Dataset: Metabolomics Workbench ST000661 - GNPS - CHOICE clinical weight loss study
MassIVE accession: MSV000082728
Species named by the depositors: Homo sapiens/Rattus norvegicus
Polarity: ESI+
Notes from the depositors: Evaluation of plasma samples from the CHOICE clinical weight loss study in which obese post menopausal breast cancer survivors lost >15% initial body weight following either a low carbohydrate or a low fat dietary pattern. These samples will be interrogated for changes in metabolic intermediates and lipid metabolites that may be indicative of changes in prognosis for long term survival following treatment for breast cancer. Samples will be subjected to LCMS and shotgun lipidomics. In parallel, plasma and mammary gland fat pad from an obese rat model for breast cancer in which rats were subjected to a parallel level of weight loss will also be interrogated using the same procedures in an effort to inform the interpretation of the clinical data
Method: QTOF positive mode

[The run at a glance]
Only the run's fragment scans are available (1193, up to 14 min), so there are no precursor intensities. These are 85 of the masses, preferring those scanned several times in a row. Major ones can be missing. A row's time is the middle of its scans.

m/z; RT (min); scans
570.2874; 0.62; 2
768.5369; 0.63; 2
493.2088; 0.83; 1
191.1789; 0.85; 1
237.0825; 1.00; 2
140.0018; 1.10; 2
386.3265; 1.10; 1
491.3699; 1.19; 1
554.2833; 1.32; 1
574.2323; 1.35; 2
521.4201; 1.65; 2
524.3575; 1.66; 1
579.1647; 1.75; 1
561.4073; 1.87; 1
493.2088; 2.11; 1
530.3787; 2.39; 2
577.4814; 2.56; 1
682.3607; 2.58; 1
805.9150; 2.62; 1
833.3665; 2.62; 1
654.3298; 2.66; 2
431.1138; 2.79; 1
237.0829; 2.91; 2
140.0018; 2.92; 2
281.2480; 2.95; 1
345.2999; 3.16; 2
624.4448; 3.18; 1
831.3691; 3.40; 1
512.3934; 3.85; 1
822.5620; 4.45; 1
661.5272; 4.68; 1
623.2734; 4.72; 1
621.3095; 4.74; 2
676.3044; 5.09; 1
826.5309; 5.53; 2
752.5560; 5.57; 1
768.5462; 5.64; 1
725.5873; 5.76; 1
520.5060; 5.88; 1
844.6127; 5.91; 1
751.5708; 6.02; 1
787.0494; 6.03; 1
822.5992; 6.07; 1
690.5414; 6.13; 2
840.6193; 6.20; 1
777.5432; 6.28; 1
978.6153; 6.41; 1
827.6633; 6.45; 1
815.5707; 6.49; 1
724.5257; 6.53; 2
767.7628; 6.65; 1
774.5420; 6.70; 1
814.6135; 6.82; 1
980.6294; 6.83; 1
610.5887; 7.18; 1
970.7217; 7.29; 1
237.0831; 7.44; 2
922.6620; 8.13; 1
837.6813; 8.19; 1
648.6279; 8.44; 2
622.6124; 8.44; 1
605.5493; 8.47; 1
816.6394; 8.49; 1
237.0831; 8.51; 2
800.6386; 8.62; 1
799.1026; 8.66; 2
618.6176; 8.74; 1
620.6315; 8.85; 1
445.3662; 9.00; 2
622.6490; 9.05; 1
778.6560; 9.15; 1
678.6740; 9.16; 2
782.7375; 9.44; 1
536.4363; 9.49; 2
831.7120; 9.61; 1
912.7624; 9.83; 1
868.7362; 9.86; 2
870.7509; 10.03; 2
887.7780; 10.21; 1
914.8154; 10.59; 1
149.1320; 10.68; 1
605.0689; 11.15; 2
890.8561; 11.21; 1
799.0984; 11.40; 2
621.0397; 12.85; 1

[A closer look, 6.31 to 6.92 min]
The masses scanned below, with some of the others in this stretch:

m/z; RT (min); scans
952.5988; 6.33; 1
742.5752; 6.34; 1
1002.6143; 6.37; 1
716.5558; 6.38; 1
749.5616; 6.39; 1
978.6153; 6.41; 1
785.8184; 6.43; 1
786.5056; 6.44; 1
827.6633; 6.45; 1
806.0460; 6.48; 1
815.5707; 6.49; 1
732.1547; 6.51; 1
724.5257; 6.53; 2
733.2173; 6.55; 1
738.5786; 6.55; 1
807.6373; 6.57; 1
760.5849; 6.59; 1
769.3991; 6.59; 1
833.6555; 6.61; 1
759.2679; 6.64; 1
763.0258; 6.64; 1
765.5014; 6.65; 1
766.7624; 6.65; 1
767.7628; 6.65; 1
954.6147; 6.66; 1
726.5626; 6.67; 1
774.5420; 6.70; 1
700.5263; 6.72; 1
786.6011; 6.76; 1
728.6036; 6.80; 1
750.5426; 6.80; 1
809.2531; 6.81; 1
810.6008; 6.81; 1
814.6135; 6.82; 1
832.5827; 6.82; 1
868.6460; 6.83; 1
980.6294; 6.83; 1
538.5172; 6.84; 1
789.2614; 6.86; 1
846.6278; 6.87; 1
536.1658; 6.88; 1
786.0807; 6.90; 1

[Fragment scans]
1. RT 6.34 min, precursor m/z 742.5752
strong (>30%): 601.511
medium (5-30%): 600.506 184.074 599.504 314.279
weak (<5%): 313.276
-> Tentative composition C42H81NO7P+. This scan alone may not settle the call. (p = 0.62).
Annotated peaks:
  599.504 C39H67O4+
  184.074 C5H15NO4P+

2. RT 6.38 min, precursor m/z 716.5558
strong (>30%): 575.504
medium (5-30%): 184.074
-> Probably PC O-32:2, C40H78NO7P, as [M+H]+. (p = 0.77).
Annotated peaks:
  575.504 C37H67O4+
  184.074 C5H15NO4P+

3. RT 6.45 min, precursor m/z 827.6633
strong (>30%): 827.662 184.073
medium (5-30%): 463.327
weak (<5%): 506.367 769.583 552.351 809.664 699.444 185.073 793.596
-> Tentative composition C47H92N2O7P+.
Annotated peaks:
  827.662 precursor
  769.583 C43H82N2O7P+ loss of C4H10
  184.073 C5H15NO4P+

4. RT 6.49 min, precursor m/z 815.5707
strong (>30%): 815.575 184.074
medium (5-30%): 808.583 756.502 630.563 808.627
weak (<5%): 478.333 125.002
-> Tentative composition C47H80N2O7P+. This ion alone may not settle the call. (p = 0.62).
Annotated peaks:
  815.575 precursor
  630.563 C44H72NO+ loss of C3H8NO6P
  478.333 C31H44NO3+
  184.074 C5H15NO4P+

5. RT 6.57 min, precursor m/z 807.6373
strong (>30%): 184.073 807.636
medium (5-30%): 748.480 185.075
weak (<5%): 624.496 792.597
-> A weak lead: SM 42:5;O2, C47H87N2O6P, [M+H]+. This ion alone may not settle the call. (p = 0.67).
Annotated peaks:
  807.636 precursor
  184.073 C5H15NO4P+

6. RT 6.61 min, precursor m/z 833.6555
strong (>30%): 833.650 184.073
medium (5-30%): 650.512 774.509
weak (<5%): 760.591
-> A weak lead: SM 44:6;O2, C49H89N2O6P, [M+H]+. (p = 0.60).
Annotated peaks:
  833.650 precursor
  650.512 C38H71N2O4P+•
  184.073 C5H15NO4P+

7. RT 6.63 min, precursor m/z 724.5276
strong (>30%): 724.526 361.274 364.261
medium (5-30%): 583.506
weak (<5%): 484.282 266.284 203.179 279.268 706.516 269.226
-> A weak lead: PE O-36:5, C41H74NO7P, [M+H]+. (p = 0.59).
Annotated peaks:
  724.526 precursor
  706.516 C41H73NO6P+ loss of H2O
  583.506 C39H67O3+ loss of C2H8NO4P
  484.282 C25H43NO6P+
  364.261 C18H39NO4P+
  361.274 C23H37O3+
  279.268 C19H35O+
  266.284 C18H36N+
  203.179 C15H23+

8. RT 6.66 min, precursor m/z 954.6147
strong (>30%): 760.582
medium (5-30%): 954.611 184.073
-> Tentative composition C53H90NNaO10P+. This ion alone may not settle the call.

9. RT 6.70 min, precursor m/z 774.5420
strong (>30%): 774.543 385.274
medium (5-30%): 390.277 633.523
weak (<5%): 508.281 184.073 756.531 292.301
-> Composition C45H77NO7P+; not identified further. (p = 1.00). Likely class: Glycerophospholipids.
Annotated peaks:
  774.543 precursor
  756.531 C45H75NO6P+ loss of H2O
  508.281 C27H43NO6P+
  390.277 C20H41NO4P+
  385.274 C25H37O3+
  184.073 C5H15NO4P+

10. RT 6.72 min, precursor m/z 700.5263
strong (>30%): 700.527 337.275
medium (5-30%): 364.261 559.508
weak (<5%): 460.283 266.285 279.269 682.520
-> A weak lead: PE O-34:3, C39H74NO7P, [M+H]+. (p = 0.58).
Annotated peaks:
  700.527 precursor
  559.508 C37H67O3+ loss of C2H8NO4P
  460.283 C23H43NO6P+
  364.261 C18H39NO4P+
  337.275 C21H37O3+

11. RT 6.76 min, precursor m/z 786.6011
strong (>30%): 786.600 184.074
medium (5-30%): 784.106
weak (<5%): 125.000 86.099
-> PC 36:2, C44H84NO8P, [M+H]+; phosphatidylcholine by its class-specific fragments. Only the total of carbons and double bonds is known.
Annotated peaks:
  786.600 precursor
  184.074 C5H15NO4P+
  125.000 C2H6O4P+

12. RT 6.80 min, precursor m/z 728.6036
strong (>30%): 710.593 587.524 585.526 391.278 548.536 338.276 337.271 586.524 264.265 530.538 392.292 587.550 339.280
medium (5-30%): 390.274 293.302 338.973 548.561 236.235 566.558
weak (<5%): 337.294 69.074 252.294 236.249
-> Likely formula C42H81NO8 ([M+H]+, ion C42H82NO8+).

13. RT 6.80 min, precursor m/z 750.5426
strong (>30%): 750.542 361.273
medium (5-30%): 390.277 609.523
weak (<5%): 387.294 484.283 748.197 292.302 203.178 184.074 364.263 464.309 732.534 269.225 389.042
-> Likely formula C43H76NO7P ([M+H]+, ion C43H77NO7P+). (p = 0.98).
Annotated peaks:
  750.542 precursor
  484.283 C25H43NO6P+
  390.277 C20H41NO4P+
  361.273 C23H37O3+
  184.074 C5H15NO4P+

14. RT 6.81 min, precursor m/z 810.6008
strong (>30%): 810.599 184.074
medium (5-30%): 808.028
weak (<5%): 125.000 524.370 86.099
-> [M+H]+ of PC 38:4, C46H84NO8P (rule-based lipid annotation).
Annotated peaks:
  810.599 precursor
  184.074 C5H15NO4P+
  125.000 C2H6O4P+

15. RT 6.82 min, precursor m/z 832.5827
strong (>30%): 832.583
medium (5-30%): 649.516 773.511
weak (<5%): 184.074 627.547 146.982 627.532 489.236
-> Comes out with scan 14, and the two masses fit one molecule, C46H84NO8P, as [M+H]+ there and [M+Na]+ here. So this ion is probably C46H84NNaO8P+.
Annotated peaks:
  832.583 precursor
  773.511 C43H75NaO8P+ loss of C3H9N
  146.982 C2H5NaO4P+

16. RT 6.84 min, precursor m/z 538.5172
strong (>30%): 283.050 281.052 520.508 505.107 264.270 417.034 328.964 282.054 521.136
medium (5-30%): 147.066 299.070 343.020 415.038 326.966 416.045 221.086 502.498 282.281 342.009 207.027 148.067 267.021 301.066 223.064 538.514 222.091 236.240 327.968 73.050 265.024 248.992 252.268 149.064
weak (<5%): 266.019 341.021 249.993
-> Cer 18:1;O2/16:0, C34H67NO3, [M+H]+; ceramide by its class-specific fragments.
Annotated peaks:
  538.514 precursor
  520.508 C34H66NO2+ loss of H2O
  502.498 C34H64NO+ loss of 2 H2O
  264.270 C18H34N+
  252.268 C17H34N+

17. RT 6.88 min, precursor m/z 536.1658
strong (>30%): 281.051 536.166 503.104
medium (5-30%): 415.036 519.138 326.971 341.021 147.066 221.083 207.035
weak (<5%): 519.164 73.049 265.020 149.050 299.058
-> Reads as siloxane background ion. (p = 0.95)

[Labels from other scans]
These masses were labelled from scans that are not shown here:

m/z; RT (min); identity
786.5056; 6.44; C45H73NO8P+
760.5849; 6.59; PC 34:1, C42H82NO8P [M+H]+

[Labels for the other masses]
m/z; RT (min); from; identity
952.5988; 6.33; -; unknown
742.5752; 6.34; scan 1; tentatively C42H81NO7P+
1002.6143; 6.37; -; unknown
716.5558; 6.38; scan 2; likely PC O-32:2, C40H78NO7P [M+H]+
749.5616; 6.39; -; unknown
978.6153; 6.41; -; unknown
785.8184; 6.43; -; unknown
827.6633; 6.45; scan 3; tentatively C47H92N2O7P+
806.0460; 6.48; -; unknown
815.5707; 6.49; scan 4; tentatively C47H80N2O7P+
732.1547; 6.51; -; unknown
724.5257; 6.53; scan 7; tentatively PE O-36:5, C41H74NO7P [M+H]+
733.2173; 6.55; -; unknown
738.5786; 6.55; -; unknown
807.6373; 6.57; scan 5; tentatively SM 42:5;O2, C47H87N2O6P [M+H]+
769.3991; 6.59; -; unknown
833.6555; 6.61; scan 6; tentatively SM 44:6;O2, C49H89N2O6P [M+H]+
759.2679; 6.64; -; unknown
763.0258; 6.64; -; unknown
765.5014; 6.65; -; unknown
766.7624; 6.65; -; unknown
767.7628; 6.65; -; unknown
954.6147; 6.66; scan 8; tentatively C53H90NNaO10P+
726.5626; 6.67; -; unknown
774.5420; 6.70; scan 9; C45H77NO7P+
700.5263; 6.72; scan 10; tentatively PE O-34:3, C39H74NO7P [M+H]+
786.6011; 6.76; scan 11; PC 36:2, C44H84NO8P [M+H]+
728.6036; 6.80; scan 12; probably C42H81NO8 [M+H]+
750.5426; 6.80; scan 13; probably C43H76NO7P [M+H]+
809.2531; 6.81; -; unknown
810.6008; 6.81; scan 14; PC 38:4, C46H84NO8P [M+H]+
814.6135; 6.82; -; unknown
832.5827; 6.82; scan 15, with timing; probably [M+Na]+ of the molecule that gives 810.6008 (PC 38:4)
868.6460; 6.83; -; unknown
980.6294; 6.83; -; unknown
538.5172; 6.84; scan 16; Cer 18:1;O2/16:0, C34H67NO3 [M+H]+
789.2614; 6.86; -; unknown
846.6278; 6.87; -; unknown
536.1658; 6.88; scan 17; probably a siloxane background ion
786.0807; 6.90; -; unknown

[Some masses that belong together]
- At 6.81 min, 2 masses probably come from one molecule, PC 38:4 (C46H84NO8P): 810.6008 [M+H]+ and 832.5827 [M+Na]+.